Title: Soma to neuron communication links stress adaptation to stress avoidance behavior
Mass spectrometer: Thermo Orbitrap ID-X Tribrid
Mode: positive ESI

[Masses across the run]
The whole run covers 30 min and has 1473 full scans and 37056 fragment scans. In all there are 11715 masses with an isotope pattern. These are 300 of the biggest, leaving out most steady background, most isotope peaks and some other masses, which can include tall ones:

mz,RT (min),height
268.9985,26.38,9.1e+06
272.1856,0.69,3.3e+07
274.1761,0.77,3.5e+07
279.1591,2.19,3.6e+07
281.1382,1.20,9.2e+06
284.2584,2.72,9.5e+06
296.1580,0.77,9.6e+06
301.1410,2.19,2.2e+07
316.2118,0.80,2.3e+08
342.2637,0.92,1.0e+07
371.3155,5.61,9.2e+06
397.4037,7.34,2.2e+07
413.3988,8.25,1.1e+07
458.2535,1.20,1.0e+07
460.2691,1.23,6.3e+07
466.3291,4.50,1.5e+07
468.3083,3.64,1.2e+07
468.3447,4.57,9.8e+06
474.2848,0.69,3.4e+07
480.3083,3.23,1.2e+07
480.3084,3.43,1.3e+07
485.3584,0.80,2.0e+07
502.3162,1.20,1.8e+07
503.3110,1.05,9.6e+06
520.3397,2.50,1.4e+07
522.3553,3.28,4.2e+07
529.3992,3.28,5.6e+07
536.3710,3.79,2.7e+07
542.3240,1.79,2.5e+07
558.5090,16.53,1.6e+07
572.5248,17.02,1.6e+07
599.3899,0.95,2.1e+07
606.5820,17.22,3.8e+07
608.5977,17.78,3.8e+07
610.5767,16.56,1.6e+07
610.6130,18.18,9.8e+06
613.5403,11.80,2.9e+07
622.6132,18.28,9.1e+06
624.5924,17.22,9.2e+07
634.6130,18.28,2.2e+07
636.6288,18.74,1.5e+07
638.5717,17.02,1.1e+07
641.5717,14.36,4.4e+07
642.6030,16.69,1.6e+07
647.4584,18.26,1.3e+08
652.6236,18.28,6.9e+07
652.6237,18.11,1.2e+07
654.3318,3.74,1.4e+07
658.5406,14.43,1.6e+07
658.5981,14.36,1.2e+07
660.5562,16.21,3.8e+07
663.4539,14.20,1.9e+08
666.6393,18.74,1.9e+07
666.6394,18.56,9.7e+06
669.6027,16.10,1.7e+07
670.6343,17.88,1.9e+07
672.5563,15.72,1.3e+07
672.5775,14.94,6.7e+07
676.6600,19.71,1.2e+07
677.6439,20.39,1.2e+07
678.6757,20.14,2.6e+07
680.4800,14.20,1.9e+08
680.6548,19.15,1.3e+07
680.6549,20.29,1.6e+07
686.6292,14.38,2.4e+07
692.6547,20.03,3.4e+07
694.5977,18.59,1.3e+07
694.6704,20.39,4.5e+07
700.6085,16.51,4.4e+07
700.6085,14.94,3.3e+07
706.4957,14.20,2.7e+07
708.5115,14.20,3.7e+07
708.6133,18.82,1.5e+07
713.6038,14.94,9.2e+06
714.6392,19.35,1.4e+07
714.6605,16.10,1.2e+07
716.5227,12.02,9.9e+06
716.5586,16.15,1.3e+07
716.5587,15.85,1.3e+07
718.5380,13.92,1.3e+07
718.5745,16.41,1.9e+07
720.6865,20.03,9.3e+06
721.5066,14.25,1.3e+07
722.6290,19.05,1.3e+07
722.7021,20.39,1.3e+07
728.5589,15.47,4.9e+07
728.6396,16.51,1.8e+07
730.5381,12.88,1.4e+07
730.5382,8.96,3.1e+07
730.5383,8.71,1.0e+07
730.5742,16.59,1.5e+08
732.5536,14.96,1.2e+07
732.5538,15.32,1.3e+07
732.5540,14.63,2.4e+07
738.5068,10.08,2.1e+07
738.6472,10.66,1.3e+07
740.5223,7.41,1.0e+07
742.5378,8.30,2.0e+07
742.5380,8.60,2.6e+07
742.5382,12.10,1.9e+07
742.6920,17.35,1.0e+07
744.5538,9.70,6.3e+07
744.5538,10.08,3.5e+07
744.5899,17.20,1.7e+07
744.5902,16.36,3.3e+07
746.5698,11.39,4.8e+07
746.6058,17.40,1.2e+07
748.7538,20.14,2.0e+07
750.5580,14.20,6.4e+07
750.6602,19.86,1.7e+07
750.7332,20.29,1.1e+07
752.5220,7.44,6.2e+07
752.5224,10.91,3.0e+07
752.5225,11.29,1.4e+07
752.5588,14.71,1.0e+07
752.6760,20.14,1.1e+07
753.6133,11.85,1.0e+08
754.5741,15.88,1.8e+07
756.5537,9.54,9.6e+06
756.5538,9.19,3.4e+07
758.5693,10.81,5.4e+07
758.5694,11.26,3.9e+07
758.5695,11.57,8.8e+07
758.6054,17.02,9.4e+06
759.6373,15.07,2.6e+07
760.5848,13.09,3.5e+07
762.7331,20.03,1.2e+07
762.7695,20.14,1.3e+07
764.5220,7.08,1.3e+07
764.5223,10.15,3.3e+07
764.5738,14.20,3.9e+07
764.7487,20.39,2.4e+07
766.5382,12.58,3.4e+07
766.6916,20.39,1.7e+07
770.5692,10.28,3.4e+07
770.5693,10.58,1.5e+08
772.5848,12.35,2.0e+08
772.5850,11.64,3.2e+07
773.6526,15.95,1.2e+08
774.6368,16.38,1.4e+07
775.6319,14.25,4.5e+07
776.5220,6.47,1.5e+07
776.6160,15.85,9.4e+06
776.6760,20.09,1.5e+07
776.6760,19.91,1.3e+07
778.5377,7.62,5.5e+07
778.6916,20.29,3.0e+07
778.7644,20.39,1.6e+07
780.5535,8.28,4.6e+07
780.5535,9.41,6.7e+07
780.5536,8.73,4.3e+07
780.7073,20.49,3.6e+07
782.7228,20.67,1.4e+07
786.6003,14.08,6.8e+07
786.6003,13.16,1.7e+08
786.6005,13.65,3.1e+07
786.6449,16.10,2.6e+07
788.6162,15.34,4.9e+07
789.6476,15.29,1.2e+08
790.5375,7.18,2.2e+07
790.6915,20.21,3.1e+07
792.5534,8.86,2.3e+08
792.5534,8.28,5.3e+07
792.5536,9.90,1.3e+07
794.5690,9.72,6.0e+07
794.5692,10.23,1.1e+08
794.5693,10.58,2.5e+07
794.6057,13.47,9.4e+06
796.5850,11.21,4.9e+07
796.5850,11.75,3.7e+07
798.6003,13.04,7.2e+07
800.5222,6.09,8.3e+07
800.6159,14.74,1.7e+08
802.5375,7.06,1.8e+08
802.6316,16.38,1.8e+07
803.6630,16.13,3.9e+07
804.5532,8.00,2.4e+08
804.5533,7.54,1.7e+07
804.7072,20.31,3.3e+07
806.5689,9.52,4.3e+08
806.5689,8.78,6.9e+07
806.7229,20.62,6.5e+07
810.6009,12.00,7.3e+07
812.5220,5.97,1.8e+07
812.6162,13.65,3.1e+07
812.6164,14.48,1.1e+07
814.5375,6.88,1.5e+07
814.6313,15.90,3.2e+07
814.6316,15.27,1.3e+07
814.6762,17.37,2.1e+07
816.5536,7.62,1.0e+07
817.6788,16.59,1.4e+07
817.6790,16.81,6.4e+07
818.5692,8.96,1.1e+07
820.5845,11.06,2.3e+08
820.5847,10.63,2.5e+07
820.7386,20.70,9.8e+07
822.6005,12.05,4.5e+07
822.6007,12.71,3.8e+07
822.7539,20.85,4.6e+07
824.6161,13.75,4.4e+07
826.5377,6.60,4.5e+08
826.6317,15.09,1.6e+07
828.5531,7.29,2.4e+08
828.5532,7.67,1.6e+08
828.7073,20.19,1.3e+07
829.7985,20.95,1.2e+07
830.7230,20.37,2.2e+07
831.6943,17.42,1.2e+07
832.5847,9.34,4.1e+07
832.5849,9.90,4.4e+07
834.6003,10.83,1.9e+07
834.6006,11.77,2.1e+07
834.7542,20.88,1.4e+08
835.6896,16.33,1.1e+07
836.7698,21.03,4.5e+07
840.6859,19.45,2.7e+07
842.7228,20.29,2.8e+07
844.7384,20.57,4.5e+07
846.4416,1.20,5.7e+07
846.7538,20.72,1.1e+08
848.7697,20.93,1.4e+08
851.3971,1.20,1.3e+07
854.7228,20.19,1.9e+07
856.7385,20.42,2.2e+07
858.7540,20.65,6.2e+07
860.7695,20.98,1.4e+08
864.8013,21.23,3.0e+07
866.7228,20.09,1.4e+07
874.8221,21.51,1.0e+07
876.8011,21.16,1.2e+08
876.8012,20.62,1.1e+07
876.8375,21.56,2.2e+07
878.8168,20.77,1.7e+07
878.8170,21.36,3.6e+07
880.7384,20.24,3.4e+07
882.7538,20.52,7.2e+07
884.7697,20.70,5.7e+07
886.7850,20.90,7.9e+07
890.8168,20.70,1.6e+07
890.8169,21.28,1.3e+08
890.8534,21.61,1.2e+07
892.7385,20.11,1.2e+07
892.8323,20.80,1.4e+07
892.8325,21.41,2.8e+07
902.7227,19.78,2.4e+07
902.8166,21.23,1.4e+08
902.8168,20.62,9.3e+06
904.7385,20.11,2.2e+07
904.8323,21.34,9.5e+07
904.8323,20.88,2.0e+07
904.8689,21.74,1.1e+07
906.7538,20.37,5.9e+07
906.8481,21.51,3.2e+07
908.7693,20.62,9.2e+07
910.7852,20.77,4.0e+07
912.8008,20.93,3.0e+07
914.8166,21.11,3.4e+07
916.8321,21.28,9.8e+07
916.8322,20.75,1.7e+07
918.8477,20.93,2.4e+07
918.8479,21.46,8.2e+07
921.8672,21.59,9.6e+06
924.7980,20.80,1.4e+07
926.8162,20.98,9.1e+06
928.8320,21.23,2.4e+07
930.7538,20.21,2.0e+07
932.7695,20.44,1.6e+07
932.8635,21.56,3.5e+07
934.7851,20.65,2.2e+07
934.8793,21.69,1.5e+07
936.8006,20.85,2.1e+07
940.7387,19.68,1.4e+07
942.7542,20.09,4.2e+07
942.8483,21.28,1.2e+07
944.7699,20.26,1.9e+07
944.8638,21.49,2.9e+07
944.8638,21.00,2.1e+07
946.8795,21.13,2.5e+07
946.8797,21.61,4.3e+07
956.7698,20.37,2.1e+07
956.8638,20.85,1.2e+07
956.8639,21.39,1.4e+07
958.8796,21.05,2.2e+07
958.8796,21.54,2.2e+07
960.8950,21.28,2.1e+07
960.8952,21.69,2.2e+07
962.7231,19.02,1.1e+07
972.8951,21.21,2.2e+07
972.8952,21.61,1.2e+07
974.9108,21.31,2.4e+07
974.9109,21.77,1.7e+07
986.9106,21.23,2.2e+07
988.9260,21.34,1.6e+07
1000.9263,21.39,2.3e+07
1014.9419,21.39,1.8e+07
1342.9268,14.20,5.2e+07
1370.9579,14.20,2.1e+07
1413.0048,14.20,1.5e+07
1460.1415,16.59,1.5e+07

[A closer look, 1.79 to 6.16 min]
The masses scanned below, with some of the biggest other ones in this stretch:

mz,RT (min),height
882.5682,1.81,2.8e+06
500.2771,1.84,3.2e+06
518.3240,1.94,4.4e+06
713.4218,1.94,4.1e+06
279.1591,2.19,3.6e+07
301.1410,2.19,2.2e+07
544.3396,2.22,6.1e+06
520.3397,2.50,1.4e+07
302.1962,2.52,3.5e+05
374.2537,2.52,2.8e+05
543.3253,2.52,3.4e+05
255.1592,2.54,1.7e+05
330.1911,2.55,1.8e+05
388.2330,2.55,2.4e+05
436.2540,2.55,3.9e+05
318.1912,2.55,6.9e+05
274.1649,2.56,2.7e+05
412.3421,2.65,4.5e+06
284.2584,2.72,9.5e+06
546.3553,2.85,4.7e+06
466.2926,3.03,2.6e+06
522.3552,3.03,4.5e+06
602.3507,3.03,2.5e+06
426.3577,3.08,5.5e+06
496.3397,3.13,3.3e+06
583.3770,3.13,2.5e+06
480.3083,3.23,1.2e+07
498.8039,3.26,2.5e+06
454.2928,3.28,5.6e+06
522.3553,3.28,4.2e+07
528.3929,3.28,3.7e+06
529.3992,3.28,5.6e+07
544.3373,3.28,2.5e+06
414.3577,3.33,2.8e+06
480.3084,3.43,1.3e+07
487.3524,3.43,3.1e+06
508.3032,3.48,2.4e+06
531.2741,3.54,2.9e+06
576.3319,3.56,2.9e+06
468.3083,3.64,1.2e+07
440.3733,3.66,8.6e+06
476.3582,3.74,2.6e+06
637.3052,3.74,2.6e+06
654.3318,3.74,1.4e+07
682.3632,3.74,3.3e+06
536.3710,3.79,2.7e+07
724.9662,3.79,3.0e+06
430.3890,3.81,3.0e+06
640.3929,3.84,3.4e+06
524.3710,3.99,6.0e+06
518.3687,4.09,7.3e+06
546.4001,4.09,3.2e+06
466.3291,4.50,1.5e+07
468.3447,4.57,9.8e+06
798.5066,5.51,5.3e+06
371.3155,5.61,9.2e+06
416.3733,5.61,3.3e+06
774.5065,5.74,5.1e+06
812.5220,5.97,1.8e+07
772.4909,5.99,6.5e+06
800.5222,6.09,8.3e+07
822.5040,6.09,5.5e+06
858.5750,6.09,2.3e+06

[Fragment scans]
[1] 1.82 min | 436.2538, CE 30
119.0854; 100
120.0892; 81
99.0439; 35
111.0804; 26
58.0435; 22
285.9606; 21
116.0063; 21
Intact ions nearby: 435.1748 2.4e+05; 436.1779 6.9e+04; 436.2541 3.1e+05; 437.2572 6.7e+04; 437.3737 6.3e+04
By mass alone: 119.0854 C9H11+, 111.0804 C7H11O+, 99.0439 C5H7O2+.

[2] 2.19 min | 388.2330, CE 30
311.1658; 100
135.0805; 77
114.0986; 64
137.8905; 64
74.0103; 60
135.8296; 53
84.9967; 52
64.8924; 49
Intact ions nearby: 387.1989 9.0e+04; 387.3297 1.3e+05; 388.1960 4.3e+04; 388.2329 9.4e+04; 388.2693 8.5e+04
Best ion formula, uncertain: C19H34NO7+. Another ion of the same compound would help confirm this. Some main peaks are unassigned, so the spectrum may be mixed. The spectrum may be mixed.

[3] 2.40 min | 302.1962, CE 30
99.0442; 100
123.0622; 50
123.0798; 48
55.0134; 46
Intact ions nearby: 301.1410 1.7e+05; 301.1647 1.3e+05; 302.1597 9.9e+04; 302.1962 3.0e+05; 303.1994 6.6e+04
Composition C15H28NO5+; not identified further. (p = 0.94). Class: Carboxylic acids and derivatives.
Peak assignments:
  99.0442 C5H7O2+
  123.0798 C8H11O+

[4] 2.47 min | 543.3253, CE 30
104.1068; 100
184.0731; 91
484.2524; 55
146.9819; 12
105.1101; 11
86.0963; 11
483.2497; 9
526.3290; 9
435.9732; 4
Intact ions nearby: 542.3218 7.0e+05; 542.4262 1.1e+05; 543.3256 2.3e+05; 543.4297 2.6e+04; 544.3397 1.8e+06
Composition C26H50NNaO7P+; not identified further. (p = 0.97) Class: Glycerophospholipids. What was isolated is the M+1 isotope of that ion.

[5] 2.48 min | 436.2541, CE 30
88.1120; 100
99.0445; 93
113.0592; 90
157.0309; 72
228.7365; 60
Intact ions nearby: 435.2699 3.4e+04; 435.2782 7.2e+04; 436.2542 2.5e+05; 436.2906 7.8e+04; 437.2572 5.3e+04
Best ion formula, uncertain: C20H38NO9+. Another ion of the same compound would help confirm this. (p = 0.58).
Peak assignments:
  88.1120 C5H14N+
  99.0445 C5H7O2+
  113.0592 C6H9O2+

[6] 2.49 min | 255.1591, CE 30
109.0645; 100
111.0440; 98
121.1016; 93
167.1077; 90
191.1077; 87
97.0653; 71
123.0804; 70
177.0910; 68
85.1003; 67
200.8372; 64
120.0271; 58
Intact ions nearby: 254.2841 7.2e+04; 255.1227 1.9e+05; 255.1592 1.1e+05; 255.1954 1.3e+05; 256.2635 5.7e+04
Best ion formula, uncertain: C14H23O4+. (p = 0.59) The spectrum may be mixed.
Peak assignments:
  85.1003 C6H13+
  97.0653 C6H9O+
  109.0645 C7H9O+
  111.0440 C6H7O2+
  121.1016 C9H13+
  123.0804 C8H11O+
  177.0910 C11H13O2+
Candidates for C14H22O4 [M+H]+, with the chance of each:
  CC1CC2(C)COCC(C)(CC(C)C(=O)O1)C2=O (0.12)
  2,3,4,5-tetrakis(ethenoxy)hexane, C=COC(C)C(OC=C)C(OC=C)C(C)OC=C (0.03)
  something else (0.85)

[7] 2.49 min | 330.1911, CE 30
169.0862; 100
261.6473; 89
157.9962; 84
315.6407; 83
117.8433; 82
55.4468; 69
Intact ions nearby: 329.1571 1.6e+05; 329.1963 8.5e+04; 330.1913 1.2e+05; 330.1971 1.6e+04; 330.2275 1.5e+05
Best ion formula, uncertain: C16H28NO6+. Some main peaks are unassigned, so the spectrum may be mixed. The spectrum may be mixed.

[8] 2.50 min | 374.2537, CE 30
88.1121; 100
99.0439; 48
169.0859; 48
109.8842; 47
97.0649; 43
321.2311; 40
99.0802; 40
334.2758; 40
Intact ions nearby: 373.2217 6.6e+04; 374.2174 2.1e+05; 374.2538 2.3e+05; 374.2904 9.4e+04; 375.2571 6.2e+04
Best ion formula, uncertain: C19H36NO6+. (p = 0.62) The spectrum may be mixed.
Peak assignments:
  88.1121 C5H14N+
  97.0649 C6H9O+
  99.0439 C5H7O2+
  99.0802 C6H11O+
  169.0859 C9H13O3+

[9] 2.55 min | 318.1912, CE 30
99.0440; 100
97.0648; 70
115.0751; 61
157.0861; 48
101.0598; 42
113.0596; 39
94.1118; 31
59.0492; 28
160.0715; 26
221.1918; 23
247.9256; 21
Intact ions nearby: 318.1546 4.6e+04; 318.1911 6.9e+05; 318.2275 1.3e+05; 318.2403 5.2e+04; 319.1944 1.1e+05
Best ion formula, uncertain: C15H28NO6+. (p = 0.87).
Peak assignments:
  59.0492 C3H7O+
  97.0648 C6H9O+
  99.0440 C5H7O2+
  101.0598 C5H9O2+
  113.0596 C6H9O2+
  115.0751 C6H11O2+
  157.0861 C8H13O3+

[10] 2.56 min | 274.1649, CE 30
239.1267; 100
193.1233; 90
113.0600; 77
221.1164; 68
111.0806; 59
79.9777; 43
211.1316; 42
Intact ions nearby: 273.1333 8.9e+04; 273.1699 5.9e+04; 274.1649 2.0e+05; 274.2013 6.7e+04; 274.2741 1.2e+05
Ion C13H24NO5+, likely [M+NH4]+ of C13H20O5; structure open. (p = 0.97).
Peak assignments:
  111.0806 C7H11O+
  113.0600 C6H9O2+
  211.1316 C12H19O3+
  221.1164 C13H17O3+
  239.1267 C13H19O4+

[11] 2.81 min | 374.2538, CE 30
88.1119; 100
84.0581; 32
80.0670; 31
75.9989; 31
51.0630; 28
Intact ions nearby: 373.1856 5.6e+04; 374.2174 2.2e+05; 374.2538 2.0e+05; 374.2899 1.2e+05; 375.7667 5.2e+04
Best ion formula, uncertain: C19H36NO6+. A better scan would help confirm this. The spectrum may be mixed.

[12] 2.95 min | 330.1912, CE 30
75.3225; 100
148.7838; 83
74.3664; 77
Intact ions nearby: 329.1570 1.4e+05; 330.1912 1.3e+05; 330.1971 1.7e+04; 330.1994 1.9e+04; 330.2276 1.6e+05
Best ion formula, uncertain: C16H28NO6+. A better scan would help confirm this. Some main peaks are unassigned, so the spectrum may be mixed. The spectrum may be mixed.

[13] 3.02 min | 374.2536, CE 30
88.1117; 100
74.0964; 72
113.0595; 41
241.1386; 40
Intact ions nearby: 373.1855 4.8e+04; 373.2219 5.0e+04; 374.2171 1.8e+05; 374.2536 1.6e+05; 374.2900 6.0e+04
Best ion formula, uncertain: C19H36NO6+. (p = 0.90) The spectrum may be mixed.
Peak assignments:
  74.0964 C4H12N+
  88.1117 C5H14N+
  113.0595 C6H9O2+

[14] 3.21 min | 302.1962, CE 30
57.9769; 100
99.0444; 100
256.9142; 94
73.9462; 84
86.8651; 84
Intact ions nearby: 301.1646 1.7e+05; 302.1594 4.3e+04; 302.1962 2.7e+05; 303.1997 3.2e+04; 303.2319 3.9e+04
Composition C15H28NO5+; not identified further. A better scan would help confirm this. Some main peaks are unassigned, so the spectrum may be mixed.

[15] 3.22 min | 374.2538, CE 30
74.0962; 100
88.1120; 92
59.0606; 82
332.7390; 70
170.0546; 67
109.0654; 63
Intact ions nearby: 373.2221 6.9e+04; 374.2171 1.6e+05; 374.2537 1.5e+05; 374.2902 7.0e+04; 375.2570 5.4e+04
Best ion formula, uncertain: C19H36NO6+. A better scan would help confirm this. (p = 0.88) The spectrum may be mixed.
Peak assignments:
  74.0962 C4H12N+
  88.1120 C5H14N+
  109.0654 C7H9O+

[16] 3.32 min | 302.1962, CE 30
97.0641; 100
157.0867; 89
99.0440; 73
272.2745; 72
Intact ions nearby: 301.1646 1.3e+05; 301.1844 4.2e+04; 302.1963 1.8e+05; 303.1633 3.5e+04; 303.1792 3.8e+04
Composition C15H28NO5+; not identified further. (p = 0.92).
Peak assignments:
  97.0641 C6H9O+
  99.0440 C5H7O2+
  157.0867 C8H13O3+

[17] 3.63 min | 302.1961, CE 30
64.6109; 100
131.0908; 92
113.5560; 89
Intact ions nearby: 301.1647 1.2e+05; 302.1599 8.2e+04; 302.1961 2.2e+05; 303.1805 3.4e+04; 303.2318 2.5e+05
Best ion formula, uncertain: C15H28NO5+. A better scan would help confirm this.

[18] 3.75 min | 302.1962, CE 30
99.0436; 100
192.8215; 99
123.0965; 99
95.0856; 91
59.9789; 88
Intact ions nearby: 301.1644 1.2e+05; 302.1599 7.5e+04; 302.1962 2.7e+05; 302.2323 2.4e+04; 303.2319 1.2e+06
Best ion formula, uncertain: C15H28NO5+. Some main peaks are unassigned, so the spectrum may be mixed.

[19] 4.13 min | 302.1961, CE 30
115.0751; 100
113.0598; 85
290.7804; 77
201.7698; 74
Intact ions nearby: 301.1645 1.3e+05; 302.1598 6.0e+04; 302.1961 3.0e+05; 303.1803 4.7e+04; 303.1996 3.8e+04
Composition C15H28NO5+; not identified further. (p = 0.91).
Peak assignments:
  113.0598 C6H9O2+
  115.0751 C6H11O2+

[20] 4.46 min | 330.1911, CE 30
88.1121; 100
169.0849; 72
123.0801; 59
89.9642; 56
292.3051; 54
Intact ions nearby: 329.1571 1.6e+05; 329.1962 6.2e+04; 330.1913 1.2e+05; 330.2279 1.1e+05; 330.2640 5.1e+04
Best ion formula, uncertain: C16H28NO6+. (p = 0.87) The spectrum may be mixed.
Peak assignments:
  88.1121 C5H14N+
  123.0801 C8H11O+
  169.0849 C9H13O3+

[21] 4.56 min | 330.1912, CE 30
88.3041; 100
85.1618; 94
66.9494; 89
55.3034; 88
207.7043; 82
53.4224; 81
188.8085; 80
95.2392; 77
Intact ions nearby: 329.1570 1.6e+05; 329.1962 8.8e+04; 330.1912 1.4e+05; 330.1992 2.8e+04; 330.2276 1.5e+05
Best ion formula, uncertain: C16H28NO6+. A better scan would help confirm this. Some main peaks are unassigned, so the spectrum may be mixed. The spectrum may be mixed.

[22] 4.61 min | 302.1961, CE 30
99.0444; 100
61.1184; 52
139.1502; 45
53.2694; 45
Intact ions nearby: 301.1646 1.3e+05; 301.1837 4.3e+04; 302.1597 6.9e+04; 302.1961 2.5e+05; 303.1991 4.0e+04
Best ion formula, uncertain: C15H28NO5+. A better scan would help confirm this.

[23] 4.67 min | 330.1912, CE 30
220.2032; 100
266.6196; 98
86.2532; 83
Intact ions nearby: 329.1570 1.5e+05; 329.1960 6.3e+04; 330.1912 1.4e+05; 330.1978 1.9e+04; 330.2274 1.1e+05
Best ion formula, uncertain: C16H28NO6+. A better scan would help confirm this. Some main peaks are unassigned, so the spectrum may be mixed. The spectrum may be mixed.

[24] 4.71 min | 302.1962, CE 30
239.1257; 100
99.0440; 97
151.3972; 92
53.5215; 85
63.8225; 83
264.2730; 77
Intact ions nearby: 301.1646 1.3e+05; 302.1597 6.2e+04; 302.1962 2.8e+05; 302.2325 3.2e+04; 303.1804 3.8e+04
Best ion formula, uncertain: C15H28NO5+. A better scan would help confirm this. Some main peaks are unassigned, so the spectrum may be mixed.

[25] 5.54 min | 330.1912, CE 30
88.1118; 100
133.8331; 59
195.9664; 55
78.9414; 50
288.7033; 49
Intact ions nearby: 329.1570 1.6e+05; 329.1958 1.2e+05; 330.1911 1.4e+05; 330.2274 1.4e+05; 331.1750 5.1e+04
Best ion formula, uncertain: C16H28NO6+. A better scan would help confirm this. Some main peaks are unassigned, so the spectrum may be mixed. The spectrum may be mixed.

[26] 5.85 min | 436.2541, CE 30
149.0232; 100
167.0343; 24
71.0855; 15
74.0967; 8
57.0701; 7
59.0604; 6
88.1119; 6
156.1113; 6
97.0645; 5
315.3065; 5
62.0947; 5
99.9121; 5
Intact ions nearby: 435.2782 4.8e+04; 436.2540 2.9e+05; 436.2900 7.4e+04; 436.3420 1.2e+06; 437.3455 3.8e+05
By mass alone: 97.0645 C6H9O+, 88.1119 C5H14N+, 74.0967 C4H12N+, 71.0855 C5H11+, 59.0604 C2H7N2+, 57.0701 C4H9+. The spectrum may be mixed.

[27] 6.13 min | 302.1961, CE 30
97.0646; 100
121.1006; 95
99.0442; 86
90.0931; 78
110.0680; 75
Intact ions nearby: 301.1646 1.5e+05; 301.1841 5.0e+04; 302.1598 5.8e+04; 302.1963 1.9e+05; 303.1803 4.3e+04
Composition C15H28NO5+; not identified further. (p = 0.93).
Peak assignments:
  97.0646 C6H9O+
  99.0442 C5H7O2+
  121.1006 C9H13+

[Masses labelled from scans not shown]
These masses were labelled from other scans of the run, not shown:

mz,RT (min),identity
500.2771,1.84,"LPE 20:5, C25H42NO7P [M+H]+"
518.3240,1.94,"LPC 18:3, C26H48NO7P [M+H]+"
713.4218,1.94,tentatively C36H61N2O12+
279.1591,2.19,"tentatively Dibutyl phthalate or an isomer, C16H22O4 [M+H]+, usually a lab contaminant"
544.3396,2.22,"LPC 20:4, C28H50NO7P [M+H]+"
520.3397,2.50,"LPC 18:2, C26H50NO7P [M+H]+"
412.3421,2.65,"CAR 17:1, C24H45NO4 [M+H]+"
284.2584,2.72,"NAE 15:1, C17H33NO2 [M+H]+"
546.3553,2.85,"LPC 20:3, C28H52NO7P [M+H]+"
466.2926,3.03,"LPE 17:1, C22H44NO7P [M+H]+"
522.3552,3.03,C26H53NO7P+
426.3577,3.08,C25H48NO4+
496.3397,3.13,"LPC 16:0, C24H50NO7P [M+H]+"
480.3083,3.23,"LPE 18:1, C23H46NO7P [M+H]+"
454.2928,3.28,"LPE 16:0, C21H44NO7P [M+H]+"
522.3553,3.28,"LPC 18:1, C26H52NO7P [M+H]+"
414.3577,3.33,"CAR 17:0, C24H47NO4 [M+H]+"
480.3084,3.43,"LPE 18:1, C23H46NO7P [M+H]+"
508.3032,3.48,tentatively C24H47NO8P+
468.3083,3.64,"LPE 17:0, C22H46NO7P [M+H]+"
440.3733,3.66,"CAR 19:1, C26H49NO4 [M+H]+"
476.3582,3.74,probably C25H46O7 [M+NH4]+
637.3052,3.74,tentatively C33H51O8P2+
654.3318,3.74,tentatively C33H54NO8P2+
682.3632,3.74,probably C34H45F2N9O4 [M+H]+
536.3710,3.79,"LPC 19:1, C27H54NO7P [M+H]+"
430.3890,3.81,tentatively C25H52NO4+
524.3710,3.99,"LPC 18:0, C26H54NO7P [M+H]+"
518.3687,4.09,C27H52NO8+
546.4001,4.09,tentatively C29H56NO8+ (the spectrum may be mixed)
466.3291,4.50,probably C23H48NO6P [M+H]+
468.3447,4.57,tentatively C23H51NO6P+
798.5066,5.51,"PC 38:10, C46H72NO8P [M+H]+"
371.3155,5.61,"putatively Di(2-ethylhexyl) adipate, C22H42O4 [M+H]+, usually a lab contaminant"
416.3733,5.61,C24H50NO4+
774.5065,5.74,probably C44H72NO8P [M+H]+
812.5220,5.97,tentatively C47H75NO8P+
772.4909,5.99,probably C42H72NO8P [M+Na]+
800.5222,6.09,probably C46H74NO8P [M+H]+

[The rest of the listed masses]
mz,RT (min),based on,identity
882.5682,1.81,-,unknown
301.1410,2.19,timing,"probably [M+Na]+ of the molecule that gives 279.1591 (tentatively Dibutyl phthalate or an isomer), usually a lab contaminant"
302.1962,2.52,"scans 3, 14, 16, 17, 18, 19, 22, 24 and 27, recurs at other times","C15H28NO5+ (perhaps background, or a peak's tail)"
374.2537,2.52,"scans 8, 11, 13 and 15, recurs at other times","tentatively C19H36NO6+ (the spectrum may be mixed) (perhaps background, or a peak's tail)"
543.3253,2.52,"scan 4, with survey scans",probably an isotope peak of 542.3218
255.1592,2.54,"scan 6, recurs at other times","tentatively C14H23O4+ (the spectrum may be mixed) (perhaps background, or a peak's tail)"
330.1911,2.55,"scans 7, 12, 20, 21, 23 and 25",tentatively C16H28NO6+ (the spectrum may be mixed)
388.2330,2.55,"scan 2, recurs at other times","tentatively C19H34NO7+ (the spectrum may be mixed) (perhaps background, or a peak's tail)"
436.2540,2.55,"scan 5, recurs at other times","tentatively C20H38NO9+ (perhaps background, or a peak's tail)"
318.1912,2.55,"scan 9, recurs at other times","tentatively C15H28NO6+ (perhaps background, or a peak's tail)"
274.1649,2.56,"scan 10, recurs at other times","probably C13H20O5 [M+NH4]+ (perhaps background, or a peak's tail)"
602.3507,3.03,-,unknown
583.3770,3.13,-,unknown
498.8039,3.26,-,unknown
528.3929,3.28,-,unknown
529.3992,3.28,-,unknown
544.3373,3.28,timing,probably [M+Na]+ of the molecule that gives 522.3553 (LPC 18:1)
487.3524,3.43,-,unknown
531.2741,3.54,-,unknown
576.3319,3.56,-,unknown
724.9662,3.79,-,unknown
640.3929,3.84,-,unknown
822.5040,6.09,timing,probably [M+Na]+ of the molecule that gives 800.5222 (C46H74NO8P)
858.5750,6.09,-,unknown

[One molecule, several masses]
- At 2.19 min, 2 masses probably come from one molecule, tentatively Dibutyl phthalate or an isomer (C16H22O4), usually a lab contaminant: 279.1591 [M+H]+ and 301.1410 [M+Na]+.
- At 3.28 min, 2 masses probably come from one molecule, LPC 18:1 (C26H52NO7P): 522.3553 [M+H]+ and 544.3373 [M+Na]+.
- At 6.09 min, 2 masses probably come from one molecule, C46H74NO8P: 800.5222 [M+H]+ and 822.5040 [M+Na]+.